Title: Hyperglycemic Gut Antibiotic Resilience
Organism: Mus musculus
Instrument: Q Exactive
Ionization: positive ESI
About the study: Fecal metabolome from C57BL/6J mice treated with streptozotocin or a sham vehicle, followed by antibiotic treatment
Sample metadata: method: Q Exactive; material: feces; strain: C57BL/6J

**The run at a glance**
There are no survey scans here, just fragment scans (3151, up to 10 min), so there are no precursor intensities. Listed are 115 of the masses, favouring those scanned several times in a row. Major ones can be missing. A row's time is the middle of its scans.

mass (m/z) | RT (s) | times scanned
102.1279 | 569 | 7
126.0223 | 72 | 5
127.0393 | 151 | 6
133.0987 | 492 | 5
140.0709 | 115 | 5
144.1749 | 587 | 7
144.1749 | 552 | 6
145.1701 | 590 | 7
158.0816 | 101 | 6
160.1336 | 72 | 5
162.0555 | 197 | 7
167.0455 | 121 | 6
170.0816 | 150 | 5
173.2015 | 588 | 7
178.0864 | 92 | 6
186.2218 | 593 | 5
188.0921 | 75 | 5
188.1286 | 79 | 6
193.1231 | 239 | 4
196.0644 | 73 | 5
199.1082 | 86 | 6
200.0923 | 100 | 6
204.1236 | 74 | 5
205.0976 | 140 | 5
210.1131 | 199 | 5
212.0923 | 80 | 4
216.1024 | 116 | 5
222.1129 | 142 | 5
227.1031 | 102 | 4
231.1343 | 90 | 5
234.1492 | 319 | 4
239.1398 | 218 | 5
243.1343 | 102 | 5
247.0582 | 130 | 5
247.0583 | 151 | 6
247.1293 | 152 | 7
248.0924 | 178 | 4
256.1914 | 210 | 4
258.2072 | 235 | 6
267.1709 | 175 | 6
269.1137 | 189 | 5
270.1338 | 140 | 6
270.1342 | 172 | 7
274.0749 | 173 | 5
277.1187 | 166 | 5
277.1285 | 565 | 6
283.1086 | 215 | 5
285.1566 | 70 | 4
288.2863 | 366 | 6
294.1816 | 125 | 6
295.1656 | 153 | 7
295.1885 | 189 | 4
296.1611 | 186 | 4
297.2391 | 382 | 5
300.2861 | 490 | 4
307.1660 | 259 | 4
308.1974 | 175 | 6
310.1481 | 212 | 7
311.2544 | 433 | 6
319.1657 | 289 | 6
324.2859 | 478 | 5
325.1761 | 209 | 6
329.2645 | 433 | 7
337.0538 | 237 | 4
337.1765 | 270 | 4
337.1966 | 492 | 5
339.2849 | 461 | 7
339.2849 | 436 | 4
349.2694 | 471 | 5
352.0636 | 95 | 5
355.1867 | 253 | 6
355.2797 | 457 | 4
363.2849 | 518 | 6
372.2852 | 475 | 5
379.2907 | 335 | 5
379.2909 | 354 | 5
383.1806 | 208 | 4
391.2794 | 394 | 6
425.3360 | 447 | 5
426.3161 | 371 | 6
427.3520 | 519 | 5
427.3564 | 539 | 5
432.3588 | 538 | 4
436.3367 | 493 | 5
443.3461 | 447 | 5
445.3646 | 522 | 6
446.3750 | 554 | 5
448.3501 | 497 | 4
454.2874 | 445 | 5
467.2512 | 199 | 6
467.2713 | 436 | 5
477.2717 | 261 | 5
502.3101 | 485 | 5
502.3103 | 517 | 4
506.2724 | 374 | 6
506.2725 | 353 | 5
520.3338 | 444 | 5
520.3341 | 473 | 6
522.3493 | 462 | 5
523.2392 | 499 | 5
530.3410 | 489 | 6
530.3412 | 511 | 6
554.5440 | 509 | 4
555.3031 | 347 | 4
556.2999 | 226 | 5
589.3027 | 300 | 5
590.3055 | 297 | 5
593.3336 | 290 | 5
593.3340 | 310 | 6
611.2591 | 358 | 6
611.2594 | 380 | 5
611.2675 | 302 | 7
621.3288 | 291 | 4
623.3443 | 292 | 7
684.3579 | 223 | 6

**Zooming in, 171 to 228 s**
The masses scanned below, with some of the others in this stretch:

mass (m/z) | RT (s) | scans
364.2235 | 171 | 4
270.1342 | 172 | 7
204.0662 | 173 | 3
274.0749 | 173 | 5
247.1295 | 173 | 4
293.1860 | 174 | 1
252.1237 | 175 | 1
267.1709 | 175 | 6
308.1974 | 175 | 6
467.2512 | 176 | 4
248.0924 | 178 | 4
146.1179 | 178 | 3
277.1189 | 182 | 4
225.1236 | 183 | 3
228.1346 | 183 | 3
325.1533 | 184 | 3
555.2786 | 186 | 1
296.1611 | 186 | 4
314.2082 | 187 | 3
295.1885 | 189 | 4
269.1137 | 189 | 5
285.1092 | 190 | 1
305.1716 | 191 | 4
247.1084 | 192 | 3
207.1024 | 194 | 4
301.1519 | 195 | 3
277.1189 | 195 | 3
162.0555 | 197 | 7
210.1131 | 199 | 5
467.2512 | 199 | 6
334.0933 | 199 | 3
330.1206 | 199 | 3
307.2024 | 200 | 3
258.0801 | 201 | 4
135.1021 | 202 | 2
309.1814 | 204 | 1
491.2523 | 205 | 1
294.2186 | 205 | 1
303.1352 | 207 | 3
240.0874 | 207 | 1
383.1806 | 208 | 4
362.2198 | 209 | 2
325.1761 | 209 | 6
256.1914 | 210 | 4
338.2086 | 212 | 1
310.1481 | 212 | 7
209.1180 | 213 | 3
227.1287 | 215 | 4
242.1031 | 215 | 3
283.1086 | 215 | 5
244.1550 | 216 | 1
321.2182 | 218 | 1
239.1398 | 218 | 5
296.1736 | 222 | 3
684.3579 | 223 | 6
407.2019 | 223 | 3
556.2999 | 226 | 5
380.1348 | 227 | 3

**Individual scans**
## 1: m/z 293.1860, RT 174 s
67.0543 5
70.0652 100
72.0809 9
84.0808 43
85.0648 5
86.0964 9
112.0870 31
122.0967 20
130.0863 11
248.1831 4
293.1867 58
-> The ion is C16H25N2O3+.
Peak formulas, by exact mass:
- m/z 293.1867 C16H25N2O3+ precursor
- m/z 130.0863 C6H12NO2+
- m/z 122.0967 C8H12N+
- m/z 86.0964 C5H12N+
- m/z 85.0648 C5H9O+
- m/z 84.0808 C5H10N+
- m/z 72.0809 C4H10N+
- m/z 70.0652 C4H8N+
- m/z 67.0543 C5H7+
Possible structures for C16H24N2O3 [M+H]+ (probability):
- CC(=O)NC(CCCCNCCc1ccccc1)C(=O)O: 0.15
- 2-amino-6-(4-phenylbutanoylamino)hexanoic acid, NC(CCCCNC(=O)CCCc1ccccc1)C(=O)O: 0.03
- none of these: 0.82

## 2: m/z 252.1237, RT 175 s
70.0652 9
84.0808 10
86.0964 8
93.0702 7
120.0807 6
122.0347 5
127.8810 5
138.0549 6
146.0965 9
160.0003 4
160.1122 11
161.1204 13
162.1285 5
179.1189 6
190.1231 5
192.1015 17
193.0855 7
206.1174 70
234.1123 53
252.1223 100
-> C13H18NO4+; most likely C13H17NO4 as [M+H]+. No structure assigned.
Peak formulas, by exact mass:
- m/z 252.1223 C13H18NO4+ precursor
- m/z 234.1123 C13H16NO3+
- m/z 206.1174 C12H16NO2+
- m/z 193.0855 C11H13O3+
- m/z 192.1015 C11H14NO2+
- m/z 190.1231 C12H16NO+
- m/z 162.1285 C11H16N+
- m/z 161.1204 C11H15N+•
- m/z 160.1122 C11H14N+
- m/z 146.0965 C10H12N+
- m/z 138.0549 C7H8NO2+
- m/z 120.0807 C8H10N+
- m/z 93.0702 C7H9+
- m/z 86.0964 C5H12N+
- m/z 84.0808 C5H10N+
- m/z 70.0652 C4H8N+

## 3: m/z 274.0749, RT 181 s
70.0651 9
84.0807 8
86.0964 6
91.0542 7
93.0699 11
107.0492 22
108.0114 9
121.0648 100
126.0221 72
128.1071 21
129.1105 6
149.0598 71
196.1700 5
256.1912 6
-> C11H16NO5S+; most likely C11H15NO5S as [M+H]+. No structure assigned.
Peak formulas, by exact mass:
- m/z 149.0598 C9H9O2+
- m/z 128.1071 C7H14NO+
- m/z 126.0221 C2H8NO3S+
- m/z 121.0648 C8H9O+
- m/z 108.0114 C2H6NO2S+
- m/z 107.0492 C7H7O+
- m/z 93.0699 C7H9+
- m/z 91.0542 C7H7+
- m/z 86.0964 C5H12N+
- m/z 84.0807 C5H10N+
- m/z 70.0651 C4H8N+
Possible structures for C11H15NO5S [M+H]+ (probability):
- O=C(CCc1cccc(O)c1)NCCS(=O)(=O)O (in silico): 0.19
- none of these: 0.81

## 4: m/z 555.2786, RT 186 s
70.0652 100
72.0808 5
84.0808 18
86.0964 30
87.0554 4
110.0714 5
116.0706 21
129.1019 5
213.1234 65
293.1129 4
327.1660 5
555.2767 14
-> C24H39N6O9+; most likely C24H38N6O9 as [M+H]+. No structure assigned.
Peak formulas, by exact mass:
- m/z 555.2767 C24H39N6O9+ precursor
- m/z 213.1234 C10H17N2O3+
- m/z 129.1019 C6H13N2O+
- m/z 116.0706 C5H10NO2+
- m/z 110.0714 C5H8N3+
- m/z 87.0554 C3H7N2O+
- m/z 86.0964 C5H12N+
- m/z 84.0808 C5H10N+
- m/z 72.0808 C4H10N+
- m/z 70.0652 C4H8N+

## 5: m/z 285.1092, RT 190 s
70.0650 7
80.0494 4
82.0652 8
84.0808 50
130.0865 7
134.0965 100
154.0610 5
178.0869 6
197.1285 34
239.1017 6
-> Best formula C12H16N2O6 as [M+H]+; not identified further.
Peak formulas, by exact mass:
- m/z 239.1017 C11H15N2O4+
- m/z 197.1285 C10H17N2O2+
- m/z 178.0869 C10H12NO2+
- m/z 134.0965 C9H12N+
- m/z 130.0865 C6H12NO2+
- m/z 84.0808 C5H10N+
- m/z 82.0652 C5H8N+
- m/z 80.0494 C5H6N+
- m/z 70.0650 C4H8N+

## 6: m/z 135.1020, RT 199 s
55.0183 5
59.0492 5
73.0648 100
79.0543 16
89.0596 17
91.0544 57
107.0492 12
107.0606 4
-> The ion is C6H15O3+. Class: Organooxygen compounds. May be an in-source fragment.
Peak formulas, by exact mass:
- m/z 89.0596 C4H9O2+
- m/z 73.0648 C4H9O+
- m/z 59.0492 C3H7O+
- m/z 55.0183 C3H3O+

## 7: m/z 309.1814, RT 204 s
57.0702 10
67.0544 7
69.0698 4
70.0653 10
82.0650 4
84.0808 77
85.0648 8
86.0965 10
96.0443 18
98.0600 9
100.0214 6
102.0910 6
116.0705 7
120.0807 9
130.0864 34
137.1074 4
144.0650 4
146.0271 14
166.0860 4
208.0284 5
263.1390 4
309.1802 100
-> C16H25N2O4+ fits the precursor's mass; [M+H]+ of C16H24N2O4. Structure not assigned.
Peak formulas, by exact mass:
- m/z 309.1802 C16H25N2O4+ precursor
- m/z 263.1390 C14H19N2O3+
- m/z 166.0860 C9H12NO2+
- m/z 144.0650 C6H10NO3+
- m/z 137.1074 C8H13N2+
- m/z 130.0864 C6H12NO2+
- m/z 120.0807 C8H10N+
- m/z 116.0705 C5H10NO2+
- m/z 102.0910 C5H12NO+
- m/z 98.0600 C5H8NO+
- m/z 96.0443 C5H6NO+
- m/z 86.0965 C5H12N+
- m/z 85.0648 C5H9O+
- m/z 84.0808 C5H10N+
- m/z 82.0650 C5H8N+
- m/z 70.0653 C4H8N+
- m/z 69.0698 C5H9+
- m/z 67.0544 C5H7+
- m/z 57.0702 C4H9+

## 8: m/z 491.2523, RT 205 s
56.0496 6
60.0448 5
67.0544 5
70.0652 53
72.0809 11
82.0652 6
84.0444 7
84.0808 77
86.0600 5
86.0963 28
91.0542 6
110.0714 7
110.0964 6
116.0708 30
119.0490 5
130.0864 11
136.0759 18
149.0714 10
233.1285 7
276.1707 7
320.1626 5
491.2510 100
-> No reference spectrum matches. No confident formula. Low-mass fragments fit 116.0708 C5H10NO2+, 110.0964 C7H12N+, 91.0542 C7H7+, 86.0963 C5H12N+, 86.0600 C4H8NO+, 84.0808 C5H10N+, 84.0444 C4H6NO+, 82.0652 C5H8N+, 72.0809 C4H10N+, 70.0652 C4H8N+, 67.0544 C5H7+, 60.0448 C2H6NO+, 56.0496 C3H6N+. Commonly read as 86.0963 (leucine or isoleucine immonium), 84.0808 (lysine or pipecolate immonium), 70.0652 (proline immonium), though other structures fit.

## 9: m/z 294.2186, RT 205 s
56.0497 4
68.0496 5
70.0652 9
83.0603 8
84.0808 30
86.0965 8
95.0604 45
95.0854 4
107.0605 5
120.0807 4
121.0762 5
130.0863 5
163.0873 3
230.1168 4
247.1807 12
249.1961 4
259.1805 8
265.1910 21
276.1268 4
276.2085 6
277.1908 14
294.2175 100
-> Best formula C16H27N3O2 as [M+H]+; not identified further.
Peak formulas, by exact mass:
- m/z 294.2175 C16H28N3O2+ precursor
- m/z 277.1908 C16H25N2O2+
- m/z 276.2085 C16H26N3O+
- m/z 265.1910 C15H25N2O2+
- m/z 259.1805 C16H23N2O+
- m/z 249.1961 C15H25N2O+
- m/z 247.1807 C15H23N2O+
- m/z 163.0873 C9H11N2O+
- m/z 130.0863 C6H12NO2+
- m/z 121.0762 C7H9N2+
- m/z 120.0807 C8H10N+
- m/z 107.0605 C6H7N2+
- m/z 95.0854 C7H11+
- m/z 95.0604 C5H7N2+
- m/z 86.0965 C5H12N+
- m/z 84.0808 C5H10N+
- m/z 83.0603 C4H7N2+
- m/z 70.0652 C4H8N+
- m/z 68.0496 C4H6N+
- m/z 56.0497 C3H6N+

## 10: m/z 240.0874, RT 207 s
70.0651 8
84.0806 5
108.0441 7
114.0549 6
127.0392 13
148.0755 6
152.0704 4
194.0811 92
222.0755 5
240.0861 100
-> C11H14NO5+; most likely C11H13NO5 as [M+H]+. No structure assigned. Class: Carboxylic acids and derivatives.
Peak formulas, by exact mass:
- m/z 240.0861 C11H14NO5+ precursor
- m/z 222.0755 C11H12NO4+
- m/z 194.0811 C10H12NO3+
- m/z 152.0704 C8H10NO2+
- m/z 148.0755 C9H10NO+
- m/z 127.0392 C6H7O3+
- m/z 114.0549 C5H8NO2+
- m/z 108.0441 C6H6NO+
- m/z 84.0806 C5H10N+
- m/z 70.0651 C4H8N+
Possible structures for C11H13NO5 [M+H]+ (probability):
- O=C(O)C1CCCN1Cc1cc(=O)c(O)co1: 0.45
- O=C1CCOC(=O)C1=CN1CCCC1C(=O)O (in silico): 0.04
- none of these: 0.51

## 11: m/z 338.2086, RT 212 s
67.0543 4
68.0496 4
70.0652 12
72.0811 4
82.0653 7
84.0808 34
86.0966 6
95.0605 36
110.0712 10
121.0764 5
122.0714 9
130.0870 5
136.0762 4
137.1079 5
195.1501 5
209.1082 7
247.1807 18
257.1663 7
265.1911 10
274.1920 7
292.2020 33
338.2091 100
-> Level 4: C17H27N3O4 | [M+H]+.
Peak formulas, by exact mass:
- m/z 338.2091 C17H28N3O4+ precursor
- m/z 292.2020 C16H26N3O2+
- m/z 274.1920 C16H24N3O+
- m/z 265.1911 C15H25N2O2+
- m/z 257.1663 C16H21N2O+
- m/z 247.1807 C15H23N2O+
- m/z 209.1082 C14H13N2+
- m/z 195.1501 C11H19N2O+
- m/z 137.1079 C8H13N2+
- m/z 136.0762 C8H10NO+
- m/z 130.0870 C6H12NO2+
- m/z 122.0714 C6H8N3+
- m/z 121.0764 C7H9N2+
- m/z 110.0712 C5H8N3+
- m/z 95.0605 C5H7N2+
- m/z 86.0966 C5H12N+
- m/z 84.0808 C5H10N+
- m/z 82.0653 C5H8N+
- m/z 72.0811 C4H10N+
- m/z 70.0652 C4H8N+
- m/z 68.0496 C4H6N+
- m/z 67.0543 C5H7+

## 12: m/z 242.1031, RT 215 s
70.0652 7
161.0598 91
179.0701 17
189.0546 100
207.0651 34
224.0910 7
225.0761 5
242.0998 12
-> The ion is C11H16NO5+.
Peak formulas, by exact mass:
- m/z 242.0998 C11H16NO5+ precursor
- m/z 225.0761 C11H13O5+
- m/z 224.0910 C11H14NO4+
- m/z 207.0651 C11H11O4+
- m/z 189.0546 C11H9O3+
- m/z 179.0701 C10H11O3+
- m/z 161.0598 C10H9O2+

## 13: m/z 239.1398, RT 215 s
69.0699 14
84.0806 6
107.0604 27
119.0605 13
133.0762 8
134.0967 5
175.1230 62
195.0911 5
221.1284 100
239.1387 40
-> C12H19N2O3+; most likely C12H18N2O3 as [M+H]+. No structure assigned. Class: Carboxylic acids and derivatives.
Peak formulas, by exact mass:
- m/z 239.1387 C12H19N2O3+ precursor
- m/z 221.1284 C12H17N2O2+
- m/z 175.1230 C11H15N2+
- m/z 134.0967 C9H12N+
- m/z 133.0762 C8H9N2+
- m/z 119.0605 C7H7N2+
- m/z 107.0604 C6H7N2+
- m/z 84.0806 C5H10N+
- m/z 69.0699 C5H9+

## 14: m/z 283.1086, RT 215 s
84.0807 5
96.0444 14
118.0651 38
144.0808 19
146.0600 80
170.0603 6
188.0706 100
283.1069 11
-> The ion is C16H15N2O3+.
Peak formulas, by exact mass:
- m/z 283.1069 C16H15N2O3+ precursor
- m/z 188.0706 C11H10NO2+
- m/z 170.0603 C11H8NO+
- m/z 146.0600 C9H8NO+
- m/z 144.0808 C10H10N+
- m/z 118.0651 C8H8N+
- m/z 96.0444 C5H6NO+
Possible structures for C16H15N2O3 [M]+ (probability):
- O=C(O)C(Cc1c[nH]c2ccccc12)[n+]1cccc(O)c1 (in silico): 0.23
- none of these: 0.77

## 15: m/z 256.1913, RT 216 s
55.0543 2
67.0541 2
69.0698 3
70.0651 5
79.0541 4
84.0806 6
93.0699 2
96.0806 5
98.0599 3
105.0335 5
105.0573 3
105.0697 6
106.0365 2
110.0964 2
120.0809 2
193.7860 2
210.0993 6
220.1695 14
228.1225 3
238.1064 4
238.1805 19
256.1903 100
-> Ion formula probably C14H26NO3+.
Peak formulas, by exact mass:
- m/z 256.1903 C14H26NO3+ precursor
- m/z 238.1805 C14H24NO2+
- m/z 220.1695 C14H22NO+
- m/z 120.0809 C8H10N+
- m/z 110.0964 C7H12N+
- m/z 105.0697 C8H9+
- m/z 105.0573 C7H7N+•
- m/z 105.0335 C7H5O+
- m/z 98.0599 C5H8NO+
- m/z 96.0806 C6H10N+
- m/z 93.0699 C7H9+
- m/z 84.0806 C5H10N+
- m/z 79.0541 C6H7+
- m/z 70.0651 C4H8N+
- m/z 69.0698 C5H9+
- m/z 67.0541 C5H7+
- m/z 55.0543 C4H7+

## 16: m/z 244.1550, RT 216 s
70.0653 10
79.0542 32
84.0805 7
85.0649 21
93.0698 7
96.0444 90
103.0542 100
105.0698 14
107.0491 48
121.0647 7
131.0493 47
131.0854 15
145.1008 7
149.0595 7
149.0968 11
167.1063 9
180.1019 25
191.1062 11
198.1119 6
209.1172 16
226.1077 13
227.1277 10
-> Ion formula probably C12H22NO4+.
Peak formulas, by exact mass:
- m/z 227.1277 C12H19O4+
- m/z 209.1172 C12H17O3+
- m/z 198.1119 C10H16NO3+
- m/z 191.1062 C12H15O2+
- m/z 180.1019 C10H14NO2+
- m/z 167.1063 C10H15O2+
- m/z 149.0968 C10H13O+
- m/z 149.0595 C9H9O2+
- m/z 145.1008 C11H13+
- m/z 131.0854 C10H11+
- m/z 131.0493 C9H7O+
- m/z 121.0647 C8H9O+
- m/z 107.0491 C7H7O+
- m/z 105.0698 C8H9+
- m/z 103.0542 C8H7+
- m/z 93.0698 C7H9+
- m/z 85.0649 C5H9O+
- m/z 79.0542 C6H7+

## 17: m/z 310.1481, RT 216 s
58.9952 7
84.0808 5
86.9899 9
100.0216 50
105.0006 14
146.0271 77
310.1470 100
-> The ion is best explained as C16H24NO3S+.
Peak formulas, by exact mass:
- m/z 310.1470 C16H24NO3S+ precursor
- m/z 146.0271 C5H8NO2S+
- m/z 105.0006 C3H5O2S+
- m/z 100.0216 C4H6NS+
- m/z 86.9899 C3H3OS+
- m/z 84.0808 C5H10N+
- m/z 58.9952 C2H3S+

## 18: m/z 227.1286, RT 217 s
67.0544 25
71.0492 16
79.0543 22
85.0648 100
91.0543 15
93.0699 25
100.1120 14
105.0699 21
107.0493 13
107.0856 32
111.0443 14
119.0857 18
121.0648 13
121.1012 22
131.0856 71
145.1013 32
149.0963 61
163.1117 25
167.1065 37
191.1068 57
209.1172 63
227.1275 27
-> [M+H]+ of C12H18O4, probably 12-hydroxyjasmonic acid, O=C(O)CC1CCC(=O)C1CC=CCCO. Class: Fatty Acyls.
Peak formulas, by exact mass:
- m/z 227.1275 C12H19O4+ precursor
- m/z 209.1172 C12H17O3+
- m/z 191.1068 C12H15O2+
- m/z 167.1065 C10H15O2+
- m/z 163.1117 C11H15O+
- m/z 149.0963 C10H13O+
- m/z 145.1013 C11H13+
- m/z 131.0856 C10H11+
- m/z 121.1012 C9H13+
- m/z 121.0648 C8H9O+
- m/z 119.0857 C9H11+
- m/z 111.0443 C6H7O2+
- m/z 107.0856 C8H11+
- m/z 107.0493 C7H7O+
- m/z 105.0699 C8H9+
- m/z 93.0699 C7H9+
- m/z 91.0543 C7H7+
- m/z 85.0648 C5H9O+
- m/z 79.0543 C6H7+
- m/z 71.0492 C4H7O+
- m/z 67.0544 C5H7+
Possible structures for C12H18O4 [M+H]+ (probability):
- 12-hydroxyjasmonic acid, O=C(O)CC1CCC(=O)C1CC=CCCO: 0.88
- 5-[2-(5-acetyloxolan-2-yl)ethyl]oxolan-2-one, CC(=O)C1CCC(CCC2CCC(=O)O2)O1: 0.03
- none of these: 0.09

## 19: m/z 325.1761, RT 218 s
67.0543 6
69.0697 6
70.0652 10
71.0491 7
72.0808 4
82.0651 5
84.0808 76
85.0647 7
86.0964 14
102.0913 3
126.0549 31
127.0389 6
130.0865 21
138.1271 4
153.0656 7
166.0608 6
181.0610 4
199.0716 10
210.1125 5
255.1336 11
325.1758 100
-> Ion formula probably C16H25N2O5+. Class: Carboxylic acids and derivatives.
Peak formulas, by exact mass:
- m/z 325.1758 C16H25N2O5+ precursor
- m/z 255.1336 C12H19N2O4+
- m/z 210.1125 C11H16NO3+
- m/z 199.0716 C8H11N2O4+
- m/z 181.0610 C8H9N2O3+
- m/z 153.0656 C7H9N2O2+
- m/z 138.1271 C9H16N+
- m/z 130.0865 C6H12NO2+
- m/z 127.0389 C6H7O3+
- m/z 126.0549 C6H8NO2+
- m/z 102.0913 C5H12NO+
- m/z 86.0964 C5H12N+
- m/z 85.0647 C5H9O+
- m/z 84.0808 C5H10N+
- m/z 82.0651 C5H8N+
- m/z 72.0808 C4H10N+
- m/z 71.0491 C4H7O+
- m/z 70.0652 C4H8N+
- m/z 69.0697 C5H9+
- m/z 67.0543 C5H7+

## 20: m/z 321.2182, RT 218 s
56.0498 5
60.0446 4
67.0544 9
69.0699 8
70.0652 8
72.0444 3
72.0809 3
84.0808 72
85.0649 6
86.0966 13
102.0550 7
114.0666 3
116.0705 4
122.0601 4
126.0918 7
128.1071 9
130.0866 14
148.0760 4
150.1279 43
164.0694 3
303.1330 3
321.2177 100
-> C18H29N2O3+ fits the precursor's mass; [M+H]+ of C18H28N2O3. Structure not assigned.
Peak formulas, by exact mass:
- m/z 321.2177 C18H29N2O3+ precursor
- m/z 150.1279 C10H16N+
- m/z 148.0760 C9H10NO+
- m/z 130.0866 C6H12NO2+
- m/z 128.1071 C7H14NO+
- m/z 126.0918 C7H12NO+
- m/z 122.0601 C7H8NO+
- m/z 116.0705 C5H10NO2+
- m/z 102.0550 C4H8NO2+
- m/z 86.0966 C5H12N+
- m/z 85.0649 C5H9O+
- m/z 84.0808 C5H10N+
- m/z 72.0809 C4H10N+
- m/z 72.0444 C3H6NO+
- m/z 70.0652 C4H8N+
- m/z 69.0699 C5H9+
- m/z 67.0544 C5H7+
- m/z 60.0446 C2H6NO+
- m/z 56.0498 C3H6N+

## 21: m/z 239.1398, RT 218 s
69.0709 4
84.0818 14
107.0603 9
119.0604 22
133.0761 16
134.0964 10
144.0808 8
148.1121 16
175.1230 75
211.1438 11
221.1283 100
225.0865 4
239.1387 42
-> C12H19N2O3+; most likely C12H18N2O3 as [M+H]+. No structure assigned. Class: Carboxylic acids and derivatives.
Peak formulas, by exact mass:
- m/z 239.1387 C12H19N2O3+ precursor
- m/z 221.1283 C12H17N2O2+
- m/z 211.1438 C11H19N2O2+
- m/z 175.1230 C11H15N2+
- m/z 148.1121 C10H14N+
- m/z 144.0808 C10H10N+
- m/z 134.0964 C9H12N+
- m/z 133.0761 C8H9N2+
- m/z 119.0604 C7H7N2+
- m/z 107.0603 C6H7N2+
- m/z 84.0818 C5H10N+
- m/z 69.0709 C5H9+

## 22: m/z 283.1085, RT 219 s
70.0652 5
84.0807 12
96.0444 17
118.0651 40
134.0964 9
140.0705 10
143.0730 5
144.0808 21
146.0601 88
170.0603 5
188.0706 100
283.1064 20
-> The ion is C16H15N2O3+.
Peak formulas, by exact mass:
- m/z 283.1064 C16H15N2O3+ precursor
- m/z 188.0706 C11H10NO2+
- m/z 170.0603 C11H8NO+
- m/z 146.0601 C9H8NO+
- m/z 144.0808 C10H10N+
- m/z 140.0705 C7H10NO2+
- m/z 118.0651 C8H8N+
- m/z 96.0444 C5H6NO+
- m/z 70.0652 C4H8N+
Possible structures for C16H15N2O3 [M]+ (probability):
- O=C(O)C(Cc1c[nH]c2ccccc12)[n+]1cccc(O)c1 (in silico): 0.23
- none of these: 0.77

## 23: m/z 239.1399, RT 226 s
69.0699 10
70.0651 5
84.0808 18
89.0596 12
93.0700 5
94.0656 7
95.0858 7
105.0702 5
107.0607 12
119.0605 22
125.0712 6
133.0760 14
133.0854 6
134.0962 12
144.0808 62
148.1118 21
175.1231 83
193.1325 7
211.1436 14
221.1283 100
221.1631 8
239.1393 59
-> C12H19N2O3+; most likely C12H18N2O3 as [M+H]+. No structure assigned. Class: Carboxylic acids and derivatives.
Peak formulas, by exact mass:
- m/z 239.1393 C12H19N2O3+ precursor
- m/z 221.1283 C12H17N2O2+
- m/z 211.1436 C11H19N2O2+
- m/z 193.1325 C11H17N2O+
- m/z 175.1231 C11H15N2+
- m/z 148.1118 C10H14N+
- m/z 144.0808 C10H10N+
- m/z 134.0962 C9H12N+
- m/z 133.0760 C8H9N2+
- m/z 125.0712 C6H9N2O+
- m/z 119.0605 C7H7N2+
- m/z 107.0607 C6H7N2+
- m/z 105.0702 C8H9+
- m/z 95.0858 C7H11+
- m/z 94.0656 C6H8N+
- m/z 93.0700 C7H9+
- m/z 84.0808 C5H10N+
- m/z 70.0651 C4H8N+
- m/z 69.0699 C5H9+

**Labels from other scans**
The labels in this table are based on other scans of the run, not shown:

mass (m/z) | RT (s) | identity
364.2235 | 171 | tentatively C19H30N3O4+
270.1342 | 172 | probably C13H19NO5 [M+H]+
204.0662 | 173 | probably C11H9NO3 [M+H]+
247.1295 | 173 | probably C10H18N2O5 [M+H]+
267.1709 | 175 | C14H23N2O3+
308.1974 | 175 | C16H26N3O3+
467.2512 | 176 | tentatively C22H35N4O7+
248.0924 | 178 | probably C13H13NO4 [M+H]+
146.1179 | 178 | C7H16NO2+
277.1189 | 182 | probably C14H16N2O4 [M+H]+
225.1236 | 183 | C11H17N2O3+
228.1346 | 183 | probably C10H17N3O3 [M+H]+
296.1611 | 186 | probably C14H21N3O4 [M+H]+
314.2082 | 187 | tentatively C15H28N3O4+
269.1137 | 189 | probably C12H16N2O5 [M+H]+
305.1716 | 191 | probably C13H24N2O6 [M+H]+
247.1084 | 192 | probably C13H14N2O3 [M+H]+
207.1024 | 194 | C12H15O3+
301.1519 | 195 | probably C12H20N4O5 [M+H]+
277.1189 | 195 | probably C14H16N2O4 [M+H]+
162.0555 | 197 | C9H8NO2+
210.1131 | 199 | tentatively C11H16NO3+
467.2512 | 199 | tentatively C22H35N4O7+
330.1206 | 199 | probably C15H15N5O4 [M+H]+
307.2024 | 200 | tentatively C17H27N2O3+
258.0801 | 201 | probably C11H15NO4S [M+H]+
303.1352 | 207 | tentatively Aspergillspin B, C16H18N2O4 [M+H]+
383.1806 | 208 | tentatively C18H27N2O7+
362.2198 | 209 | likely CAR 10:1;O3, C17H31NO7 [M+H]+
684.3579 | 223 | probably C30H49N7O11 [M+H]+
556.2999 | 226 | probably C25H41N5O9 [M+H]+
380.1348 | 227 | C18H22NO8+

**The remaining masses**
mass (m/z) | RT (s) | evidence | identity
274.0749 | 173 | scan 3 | probably C11H15NO5S [M+H]+
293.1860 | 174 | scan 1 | C16H25N2O3+
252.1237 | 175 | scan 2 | probably C13H17NO4 [M+H]+
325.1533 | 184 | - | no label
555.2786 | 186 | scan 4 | probably C24H38N6O9 [M+H]+
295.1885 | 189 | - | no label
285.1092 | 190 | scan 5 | probably C12H16N2O6 [M+H]+
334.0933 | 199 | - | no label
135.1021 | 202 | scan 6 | C6H15O3+
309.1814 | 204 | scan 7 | probably C16H24N2O4 [M+H]+
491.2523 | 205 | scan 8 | no label
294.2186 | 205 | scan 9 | probably C16H27N3O2 [M+H]+
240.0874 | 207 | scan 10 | probably C11H13NO5 [M+H]+
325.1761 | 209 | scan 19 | tentatively C16H25N2O5+
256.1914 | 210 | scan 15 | tentatively C14H26NO3+
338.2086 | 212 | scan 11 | probably C17H27N3O4 [M+H]+
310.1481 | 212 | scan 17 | C16H24NO3S+
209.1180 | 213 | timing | probably [M+H-H2O]+ of the molecule that gives 227.1287 (likely 12-hydroxyjasmonic acid)
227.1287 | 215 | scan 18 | likely 12-hydroxyjasmonic acid, C12H18O4 [M+H]+
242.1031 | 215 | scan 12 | C11H16NO5+
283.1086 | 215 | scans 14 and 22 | C16H15N2O3+
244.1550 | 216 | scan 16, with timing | probably [M+NH4]+ of the molecule that gives 227.1287 (likely 12-hydroxyjasmonic acid)
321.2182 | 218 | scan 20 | probably C18H28N2O3 [M+H]+
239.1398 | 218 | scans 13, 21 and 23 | probably C12H18N2O3 [M+H]+
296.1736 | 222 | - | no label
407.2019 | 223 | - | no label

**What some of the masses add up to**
- At 215 s, 3 masses probably come from one molecule, likely 12-hydroxyjasmonic acid (C12H18O4): 227.1287 [M+H]+, 244.1550 [M+NH4]+ and 209.1180 [M+H-H2O]+.